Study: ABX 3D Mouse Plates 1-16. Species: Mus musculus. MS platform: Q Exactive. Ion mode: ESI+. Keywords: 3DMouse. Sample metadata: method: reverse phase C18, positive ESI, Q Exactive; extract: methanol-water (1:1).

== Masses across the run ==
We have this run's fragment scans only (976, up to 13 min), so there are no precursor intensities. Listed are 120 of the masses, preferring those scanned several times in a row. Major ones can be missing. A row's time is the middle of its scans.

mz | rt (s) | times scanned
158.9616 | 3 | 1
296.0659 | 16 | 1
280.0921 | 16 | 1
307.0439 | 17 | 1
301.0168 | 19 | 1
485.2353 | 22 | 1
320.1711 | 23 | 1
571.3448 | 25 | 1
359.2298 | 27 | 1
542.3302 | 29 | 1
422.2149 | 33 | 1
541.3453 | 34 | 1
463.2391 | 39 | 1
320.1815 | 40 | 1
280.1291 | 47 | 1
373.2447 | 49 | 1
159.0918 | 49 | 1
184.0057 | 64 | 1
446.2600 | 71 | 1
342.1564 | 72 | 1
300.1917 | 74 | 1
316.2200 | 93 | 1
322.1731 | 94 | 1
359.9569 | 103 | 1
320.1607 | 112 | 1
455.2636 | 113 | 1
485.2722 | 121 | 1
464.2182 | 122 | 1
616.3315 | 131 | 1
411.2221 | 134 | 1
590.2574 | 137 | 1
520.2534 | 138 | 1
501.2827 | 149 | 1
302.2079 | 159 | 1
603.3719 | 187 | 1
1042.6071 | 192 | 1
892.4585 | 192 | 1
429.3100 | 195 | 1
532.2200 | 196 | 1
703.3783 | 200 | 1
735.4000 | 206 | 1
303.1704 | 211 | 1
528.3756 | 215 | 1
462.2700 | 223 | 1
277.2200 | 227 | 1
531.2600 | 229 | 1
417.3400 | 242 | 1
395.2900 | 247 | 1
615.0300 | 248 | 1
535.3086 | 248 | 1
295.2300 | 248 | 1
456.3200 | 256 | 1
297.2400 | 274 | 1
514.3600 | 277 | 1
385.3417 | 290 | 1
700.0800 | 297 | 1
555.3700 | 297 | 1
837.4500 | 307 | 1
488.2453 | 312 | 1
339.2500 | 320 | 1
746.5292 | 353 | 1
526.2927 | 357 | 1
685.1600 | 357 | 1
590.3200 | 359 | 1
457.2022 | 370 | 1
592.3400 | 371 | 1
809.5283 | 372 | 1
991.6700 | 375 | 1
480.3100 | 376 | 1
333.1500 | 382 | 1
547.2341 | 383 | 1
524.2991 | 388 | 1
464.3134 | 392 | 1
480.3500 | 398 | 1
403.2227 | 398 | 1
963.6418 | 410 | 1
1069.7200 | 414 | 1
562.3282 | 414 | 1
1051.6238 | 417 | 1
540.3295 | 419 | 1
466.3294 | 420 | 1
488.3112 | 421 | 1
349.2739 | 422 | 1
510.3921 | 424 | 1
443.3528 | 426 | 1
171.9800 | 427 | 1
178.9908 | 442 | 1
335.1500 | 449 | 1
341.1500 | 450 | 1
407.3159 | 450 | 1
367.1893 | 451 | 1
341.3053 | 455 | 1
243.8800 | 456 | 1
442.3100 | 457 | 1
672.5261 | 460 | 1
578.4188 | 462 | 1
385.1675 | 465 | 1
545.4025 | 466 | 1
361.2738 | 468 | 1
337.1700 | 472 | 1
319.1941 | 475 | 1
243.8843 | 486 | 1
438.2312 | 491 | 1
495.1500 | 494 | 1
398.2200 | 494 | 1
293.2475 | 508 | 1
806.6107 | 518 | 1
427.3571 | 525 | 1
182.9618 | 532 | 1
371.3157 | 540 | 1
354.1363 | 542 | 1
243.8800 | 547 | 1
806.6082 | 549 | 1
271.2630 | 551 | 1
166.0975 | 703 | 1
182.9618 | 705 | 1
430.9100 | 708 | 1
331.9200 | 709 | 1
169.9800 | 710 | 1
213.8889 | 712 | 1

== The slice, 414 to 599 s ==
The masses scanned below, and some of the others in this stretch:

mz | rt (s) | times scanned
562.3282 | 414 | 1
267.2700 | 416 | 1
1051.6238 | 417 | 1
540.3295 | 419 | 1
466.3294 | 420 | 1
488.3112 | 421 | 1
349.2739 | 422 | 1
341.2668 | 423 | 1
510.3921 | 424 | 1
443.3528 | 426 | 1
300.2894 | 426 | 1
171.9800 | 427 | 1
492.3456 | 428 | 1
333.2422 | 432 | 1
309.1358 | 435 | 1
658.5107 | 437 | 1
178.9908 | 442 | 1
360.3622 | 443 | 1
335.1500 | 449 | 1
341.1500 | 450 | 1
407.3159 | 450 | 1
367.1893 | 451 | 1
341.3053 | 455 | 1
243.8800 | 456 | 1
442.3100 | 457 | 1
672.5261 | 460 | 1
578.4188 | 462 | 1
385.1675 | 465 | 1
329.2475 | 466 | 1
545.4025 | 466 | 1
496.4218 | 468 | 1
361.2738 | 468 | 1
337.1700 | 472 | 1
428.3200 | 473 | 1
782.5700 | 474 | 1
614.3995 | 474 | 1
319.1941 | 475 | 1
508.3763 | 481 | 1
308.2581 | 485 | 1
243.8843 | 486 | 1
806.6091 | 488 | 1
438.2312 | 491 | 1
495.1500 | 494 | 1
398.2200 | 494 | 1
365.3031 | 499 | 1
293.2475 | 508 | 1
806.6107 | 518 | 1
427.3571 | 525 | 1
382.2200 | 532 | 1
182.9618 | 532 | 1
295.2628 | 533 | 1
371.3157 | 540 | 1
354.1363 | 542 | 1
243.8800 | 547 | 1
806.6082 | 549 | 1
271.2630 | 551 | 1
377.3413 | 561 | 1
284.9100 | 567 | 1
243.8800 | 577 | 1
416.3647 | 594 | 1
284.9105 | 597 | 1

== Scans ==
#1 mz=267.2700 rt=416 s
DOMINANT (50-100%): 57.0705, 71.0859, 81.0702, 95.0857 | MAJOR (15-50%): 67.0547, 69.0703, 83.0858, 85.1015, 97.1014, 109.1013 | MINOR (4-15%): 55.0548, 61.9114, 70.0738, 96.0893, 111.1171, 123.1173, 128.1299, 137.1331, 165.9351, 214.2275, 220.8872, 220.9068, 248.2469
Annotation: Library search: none. No formula scored well. Low-mass fragments fit 123.1173 C9H15+, 111.1171 C8H15+, 109.1013 C8H13+, 97.1014 C7H13+, 95.0857 C7H11+, 85.1015 C6H13+, 83.0858 C6H11+, 81.0702 C6H9+, 71.0859 C5H11+, 69.0703 C5H9+, 67.0547 C5H7+, 57.0705 C4H9+, 55.0548 C4H7+.

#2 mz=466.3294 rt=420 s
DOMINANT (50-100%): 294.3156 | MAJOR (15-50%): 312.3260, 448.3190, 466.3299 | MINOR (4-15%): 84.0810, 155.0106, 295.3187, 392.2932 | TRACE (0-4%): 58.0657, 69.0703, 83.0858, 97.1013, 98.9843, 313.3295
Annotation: Composition C23H49NO6P+; not identified further. Confidence 1.00.
Peak assignments:
- m/z 84.0810 C5H10N+
- m/z 155.0106 C3H8O5P+
- m/z 294.3156 C20H40N+
- m/z 312.3260 C20H42NO+
- m/z 392.2932 C20H43NO4P+
- m/z 448.3190 C23H47NO5P+
- m/z 466.3299 precursor

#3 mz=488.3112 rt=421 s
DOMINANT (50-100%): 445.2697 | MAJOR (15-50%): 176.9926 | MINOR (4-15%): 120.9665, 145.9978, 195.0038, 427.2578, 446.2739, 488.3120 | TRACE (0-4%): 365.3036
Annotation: Probably LPE O-18:1, C23H48NO6P, as [M+Na]+. Confidence 0.72.
Peak assignments:
- m/z 145.9978 C2H6NNaO3P+
- m/z 176.9926 C3H7NaO5P+
- m/z 195.0038 C3H9NaO6P+
- m/z 427.2578 C21H41NaO5P+
- m/z 445.2697 C21H43NaO6P+
- m/z 488.3120 precursor

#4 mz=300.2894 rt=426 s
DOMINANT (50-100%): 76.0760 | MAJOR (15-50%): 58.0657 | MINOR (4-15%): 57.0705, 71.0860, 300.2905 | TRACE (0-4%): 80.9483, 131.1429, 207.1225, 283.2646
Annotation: [M+H]+ of C18H37NO2; a weak lead is N-(2-hydroxypropyl)pentadecanamide, CCCCCCCCCCCCCCC(=O)NCC(C)O or something close to it. Confidence 0.68.
Peak assignments:
- m/z 57.0705 C4H9+
- m/z 58.0657 C3H8N+
- m/z 71.0860 C5H11+
- m/z 76.0760 C3H10NO+
- m/z 300.2905 precursor

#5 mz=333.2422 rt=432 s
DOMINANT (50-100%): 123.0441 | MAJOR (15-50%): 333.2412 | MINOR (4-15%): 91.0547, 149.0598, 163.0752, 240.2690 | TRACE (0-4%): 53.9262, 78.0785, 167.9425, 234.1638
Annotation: Composition C21H33O3+; not identified further. Confidence 0.99.
Peak assignments:
- m/z 91.0547 C7H7+
- m/z 123.0441 C7H7O2+
- m/z 149.0598 C9H9O2+
- m/z 163.0752 C10H11O2+
- m/z 333.2412 precursor

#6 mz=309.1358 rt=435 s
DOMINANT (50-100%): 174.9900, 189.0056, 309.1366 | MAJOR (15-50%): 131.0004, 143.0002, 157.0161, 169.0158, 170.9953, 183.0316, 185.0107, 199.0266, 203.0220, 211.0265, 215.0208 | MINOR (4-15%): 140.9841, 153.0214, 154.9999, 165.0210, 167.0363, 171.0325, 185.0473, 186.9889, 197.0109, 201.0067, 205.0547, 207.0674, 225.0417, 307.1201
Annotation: Probably not a sample metabolite as such: nickel adduct ion, NiC16H27O2+. Confidence 0.67.

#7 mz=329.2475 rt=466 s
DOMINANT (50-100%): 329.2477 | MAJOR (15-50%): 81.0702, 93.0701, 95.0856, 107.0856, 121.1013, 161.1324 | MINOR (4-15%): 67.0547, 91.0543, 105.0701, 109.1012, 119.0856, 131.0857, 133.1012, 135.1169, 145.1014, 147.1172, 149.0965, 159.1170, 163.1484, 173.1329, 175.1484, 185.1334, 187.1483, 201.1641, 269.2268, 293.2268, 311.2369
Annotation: Composition C22H33O2+; not identified further. Confidence 1.00.
Peak assignments:
- m/z 67.0547 C5H7+
- m/z 81.0702 C6H9+
- m/z 91.0543 C7H7+
- m/z 93.0701 C7H9+
- m/z 95.0856 C7H11+
- m/z 105.0701 C8H9+
- m/z 107.0856 C8H11+
- m/z 109.1012 C8H13+
- m/z 119.0856 C9H11+
- m/z 121.1013 C9H13+
- m/z 131.0857 C10H11+
- m/z 133.1012 C10H13+
- m/z 135.1169 C10H15+
- m/z 145.1014 C11H13+
- m/z 147.1172 C11H15+
- m/z 149.0965 C10H13O+
- m/z 159.1170 C12H15+
- m/z 161.1324 C12H17+
- m/z 163.1484 C12H19+
- m/z 173.1329 C13H17+
- m/z 175.1484 C13H19+
- m/z 185.1334 C14H17+
- m/z 187.1483 C14H19+
- m/z 201.1641 C15H21+
- m/z 269.2268 C20H29+
- m/z 293.2268 C22H29+
- m/z 311.2369 C22H31O+
- m/z 329.2477 precursor

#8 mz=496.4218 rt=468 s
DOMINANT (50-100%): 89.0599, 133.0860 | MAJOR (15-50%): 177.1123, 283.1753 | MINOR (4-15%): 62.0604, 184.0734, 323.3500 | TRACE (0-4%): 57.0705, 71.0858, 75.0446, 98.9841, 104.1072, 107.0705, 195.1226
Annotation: Ion C26H58NO7+, likely [M+NH4]+ of C26H54O7; structure open. Confidence 0.90. Class: Organooxygen compounds.
Peak assignments:
- m/z 283.1753 C12H27O7+

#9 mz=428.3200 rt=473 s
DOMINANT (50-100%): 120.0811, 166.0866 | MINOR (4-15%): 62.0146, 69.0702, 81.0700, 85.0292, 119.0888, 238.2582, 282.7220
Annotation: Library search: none. Formula candidates: C24H46NO3S+, score 0.37. Low-mass fragments fit 120.0811 C8H10N+, 85.0292 C4H5O2+, 81.0700 C6H9+, 69.0702 C5H9+. Commonly read as 120.0811 (phenylalanine immonium), though other structures fit.

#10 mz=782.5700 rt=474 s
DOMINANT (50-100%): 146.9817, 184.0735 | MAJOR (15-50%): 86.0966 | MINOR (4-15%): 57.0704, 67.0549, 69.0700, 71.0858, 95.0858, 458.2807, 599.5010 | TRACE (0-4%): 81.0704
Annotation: Composition C42H82NNaO8P+; not identified further. Confidence 0.95.
Peak assignments:
- m/z 57.0704 C4H9+
- m/z 67.0549 C5H7+
- m/z 69.0700 C5H9+
- m/z 71.0858 C5H11+
- m/z 86.0966 C5H12N+
- m/z 95.0858 C7H11+
- m/z 146.9817 C2H5NaO4P+
- m/z 599.5010 C37H68NaO4+

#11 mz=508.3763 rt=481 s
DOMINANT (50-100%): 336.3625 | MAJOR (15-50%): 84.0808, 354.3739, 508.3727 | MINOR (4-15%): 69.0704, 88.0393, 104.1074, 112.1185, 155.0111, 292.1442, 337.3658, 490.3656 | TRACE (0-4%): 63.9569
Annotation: Ion formula probably C26H55NO6P+. Confidence 0.54.
Peak assignments:
- m/z 69.0704 C5H9+
- m/z 84.0808 C5H10N+
- m/z 88.0393 C3H6NO2+
- m/z 104.1074 C5H14NO+
- m/z 155.0111 C3H8O5P+
- m/z 336.3625 C23H46N+
- m/z 354.3739 C23H48NO+
- m/z 490.3656 C26H53NO5P+
- m/z 508.3727 precursor

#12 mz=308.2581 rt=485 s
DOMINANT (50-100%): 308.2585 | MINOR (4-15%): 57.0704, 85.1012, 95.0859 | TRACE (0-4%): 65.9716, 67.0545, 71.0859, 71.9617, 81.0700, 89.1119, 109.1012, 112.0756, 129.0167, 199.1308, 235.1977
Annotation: Composition C19H34NO2+; not identified further. Confidence 0.99.
Peak assignments:
- m/z 57.0704 C4H9+
- m/z 67.0545 C5H7+
- m/z 71.0859 C5H11+
- m/z 81.0700 C6H9+
- m/z 85.1012 C6H13+
- m/z 95.0859 C7H11+
- m/z 109.1012 C8H13+
- m/z 112.0756 C6H10NO+
- m/z 308.2585 precursor

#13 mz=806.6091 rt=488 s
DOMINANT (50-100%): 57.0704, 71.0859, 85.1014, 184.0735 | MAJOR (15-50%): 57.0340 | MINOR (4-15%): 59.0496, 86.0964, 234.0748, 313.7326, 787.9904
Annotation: The ion is best explained as C47H85NO7P+.
Peak assignments:
- m/z 57.0340 C3H5O+
- m/z 57.0704 C4H9+
- m/z 59.0496 C3H7O+
- m/z 71.0859 C5H11+
- m/z 85.1014 C6H13+
- m/z 86.0964 C5H12N+
- m/z 184.0735 C5H15NO4P+
- m/z 234.0748 C5H17NO7P+

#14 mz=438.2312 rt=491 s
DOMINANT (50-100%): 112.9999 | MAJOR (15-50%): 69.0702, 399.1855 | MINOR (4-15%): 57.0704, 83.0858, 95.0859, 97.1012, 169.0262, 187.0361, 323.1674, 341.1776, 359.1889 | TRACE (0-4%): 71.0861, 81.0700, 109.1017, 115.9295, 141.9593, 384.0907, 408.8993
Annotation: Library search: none. No formula scored well. Low-mass fragments fit 97.1012 C7H13+, 95.0859 C7H11+, 83.0858 C6H11+, 69.0702 C5H9+, 57.0704 C4H9+.

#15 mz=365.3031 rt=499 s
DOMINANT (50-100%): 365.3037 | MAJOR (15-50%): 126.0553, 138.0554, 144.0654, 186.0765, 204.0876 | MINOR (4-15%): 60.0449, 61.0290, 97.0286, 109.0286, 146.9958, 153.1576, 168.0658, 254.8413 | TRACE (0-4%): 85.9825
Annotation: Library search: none. No formula scored well. Low-mass fragments fit 144.0654 C6H10NO3+, 138.0554 C7H8NO2+, 126.0553 C6H8NO2+, 109.0286 C6H5O2+, 97.0286 C5H5O2+, 61.0290 C2H5O2+, 60.0449 C2H6NO+.

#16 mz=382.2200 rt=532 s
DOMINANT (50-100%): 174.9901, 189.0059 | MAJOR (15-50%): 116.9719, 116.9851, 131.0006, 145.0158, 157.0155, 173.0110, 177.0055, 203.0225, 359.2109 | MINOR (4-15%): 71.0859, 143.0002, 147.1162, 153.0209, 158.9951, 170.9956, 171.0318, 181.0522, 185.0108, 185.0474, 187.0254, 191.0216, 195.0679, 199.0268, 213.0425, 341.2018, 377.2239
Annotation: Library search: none. No formula scored well. Low-mass fragments fit 71.0859 C5H11+.

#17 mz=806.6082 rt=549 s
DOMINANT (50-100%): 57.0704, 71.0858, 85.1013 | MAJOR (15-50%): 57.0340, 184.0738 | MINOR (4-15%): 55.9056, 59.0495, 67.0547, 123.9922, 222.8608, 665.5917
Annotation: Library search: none. No formula scored well. Neutral losses: C2H8NO4P to 665.5917. Low-mass fragments fit 85.1013 C6H13+, 71.0858 C5H11+, 67.0547 C5H7+, 59.0495 C3H7O+, 57.0704 C4H9+, 57.0340 C3H5O+.

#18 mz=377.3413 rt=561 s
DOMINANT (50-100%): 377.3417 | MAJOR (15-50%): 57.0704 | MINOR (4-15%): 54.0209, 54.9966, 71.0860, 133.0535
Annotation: Ion C25H45O2+, likely [M+H]+ of C25H44O2; structure open. Confidence 0.77.
Peak assignments:
- m/z 57.0704 C4H9+
- m/z 71.0860 C5H11+
- m/z 377.3417 precursor
Ranked candidates for C25H44O2 [M+H]+:
- 5-Nonadecylresorcinol, CCCCCCCCCCCCCCCCCCCc1cc(O)cc(O)c1 (0.26)
- 2-(5,5-dimethylhexyl)-4-(7,7-dimethylnonyl)benzene-1,3-diol, CCC(C)(C)CCCCCCc1ccc(O)c(CCCCC(C)(C)C)c1O (0.05)
- CC(C)(C)CCCCCCc1c(O)cc(O)cc1CCCCCC(C)(C)C (0.04)
- none of these (0.65)

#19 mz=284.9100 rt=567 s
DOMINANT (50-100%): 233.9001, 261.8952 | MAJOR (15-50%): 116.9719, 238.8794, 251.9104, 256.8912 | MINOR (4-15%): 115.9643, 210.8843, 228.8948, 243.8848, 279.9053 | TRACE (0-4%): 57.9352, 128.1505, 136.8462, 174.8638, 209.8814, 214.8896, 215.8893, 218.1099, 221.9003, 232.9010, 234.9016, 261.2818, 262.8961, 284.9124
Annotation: Likely inorganic or metal-containing ion. Confidence 0.80.

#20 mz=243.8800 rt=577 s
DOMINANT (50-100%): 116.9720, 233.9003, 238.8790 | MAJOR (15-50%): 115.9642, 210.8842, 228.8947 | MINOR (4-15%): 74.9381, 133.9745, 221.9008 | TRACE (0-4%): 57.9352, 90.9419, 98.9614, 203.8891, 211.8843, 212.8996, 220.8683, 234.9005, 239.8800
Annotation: Likely inorganic or metal-containing ion. Confidence 0.80.

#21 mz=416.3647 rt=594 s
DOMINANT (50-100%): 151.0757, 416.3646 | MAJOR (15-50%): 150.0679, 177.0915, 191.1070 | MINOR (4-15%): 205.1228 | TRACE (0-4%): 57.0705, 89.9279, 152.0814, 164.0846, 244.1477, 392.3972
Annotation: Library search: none. Formula candidates: C24H51NO2P+, score 0.14.

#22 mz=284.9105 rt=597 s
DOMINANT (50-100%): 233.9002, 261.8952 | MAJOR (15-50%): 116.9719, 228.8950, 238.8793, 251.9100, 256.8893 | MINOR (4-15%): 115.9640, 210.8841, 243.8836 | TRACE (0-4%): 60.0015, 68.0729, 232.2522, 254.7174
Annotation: Likely inorganic or metal-containing ion. Confidence 0.80.

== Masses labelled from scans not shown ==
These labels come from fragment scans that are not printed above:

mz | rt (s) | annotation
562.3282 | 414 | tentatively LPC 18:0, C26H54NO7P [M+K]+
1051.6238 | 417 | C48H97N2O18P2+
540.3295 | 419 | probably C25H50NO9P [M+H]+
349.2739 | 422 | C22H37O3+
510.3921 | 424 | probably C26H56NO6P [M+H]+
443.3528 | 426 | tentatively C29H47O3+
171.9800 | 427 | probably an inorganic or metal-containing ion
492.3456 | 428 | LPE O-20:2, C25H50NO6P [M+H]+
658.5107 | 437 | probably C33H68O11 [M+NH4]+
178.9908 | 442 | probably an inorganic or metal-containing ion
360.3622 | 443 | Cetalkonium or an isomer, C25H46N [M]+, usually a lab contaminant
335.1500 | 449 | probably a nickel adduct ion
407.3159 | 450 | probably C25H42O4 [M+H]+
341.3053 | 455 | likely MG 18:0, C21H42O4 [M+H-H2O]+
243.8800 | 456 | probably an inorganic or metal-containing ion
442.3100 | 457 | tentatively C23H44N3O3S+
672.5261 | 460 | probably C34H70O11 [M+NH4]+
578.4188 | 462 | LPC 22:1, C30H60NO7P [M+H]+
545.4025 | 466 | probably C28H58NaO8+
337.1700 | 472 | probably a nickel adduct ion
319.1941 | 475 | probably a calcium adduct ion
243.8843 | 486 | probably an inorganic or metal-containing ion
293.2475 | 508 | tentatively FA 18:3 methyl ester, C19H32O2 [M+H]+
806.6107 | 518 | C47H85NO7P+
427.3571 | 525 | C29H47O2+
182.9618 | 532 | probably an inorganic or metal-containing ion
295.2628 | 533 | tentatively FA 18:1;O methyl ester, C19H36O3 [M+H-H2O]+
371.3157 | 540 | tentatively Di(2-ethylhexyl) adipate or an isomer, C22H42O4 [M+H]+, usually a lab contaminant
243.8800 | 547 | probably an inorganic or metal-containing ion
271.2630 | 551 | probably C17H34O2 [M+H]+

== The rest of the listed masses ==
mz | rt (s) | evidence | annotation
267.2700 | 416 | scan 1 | not assigned
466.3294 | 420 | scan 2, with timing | probably [M+H]+ of the molecule that gives 488.3112 (likely LPE O-18:1)
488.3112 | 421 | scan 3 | likely LPE O-18:1, C23H48NO6P [M+Na]+
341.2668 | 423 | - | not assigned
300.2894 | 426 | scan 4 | tentatively N-(2-hydroxypropyl)pentadecanamide or an isomer, C18H37NO2 [M+H]+
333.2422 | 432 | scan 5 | C21H33O3+
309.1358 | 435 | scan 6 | probably a nickel adduct ion
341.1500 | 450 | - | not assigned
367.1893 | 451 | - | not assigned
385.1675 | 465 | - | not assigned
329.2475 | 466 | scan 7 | C22H33O2+
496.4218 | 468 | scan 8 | probably C26H54O7 [M+NH4]+
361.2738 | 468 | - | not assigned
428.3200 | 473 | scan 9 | not assigned
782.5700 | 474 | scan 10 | C42H82NNaO8P+
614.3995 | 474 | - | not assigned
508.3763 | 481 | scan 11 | tentatively C26H55NO6P+
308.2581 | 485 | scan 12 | C19H34NO2+
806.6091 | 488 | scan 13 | C47H85NO7P+
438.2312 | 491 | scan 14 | not assigned
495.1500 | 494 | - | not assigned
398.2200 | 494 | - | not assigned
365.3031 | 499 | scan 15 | not assigned
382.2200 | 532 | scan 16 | not assigned
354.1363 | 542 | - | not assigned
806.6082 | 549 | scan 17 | not assigned
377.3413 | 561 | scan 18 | probably C25H44O2 [M+H]+
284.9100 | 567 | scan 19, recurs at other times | probably an inorganic or metal-containing ion (perhaps background, or a peak's tail)
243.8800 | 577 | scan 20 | probably an inorganic or metal-containing ion
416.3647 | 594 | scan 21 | not assigned
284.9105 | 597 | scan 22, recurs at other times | probably an inorganic or metal-containing ion (perhaps background, or a peak's tail)

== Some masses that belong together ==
- At 421 s, 2 masses probably come from one molecule, likely LPE O-18:1 (C23H48NO6P): 488.3112 [M+Na]+ and 466.3294 [M+H]+.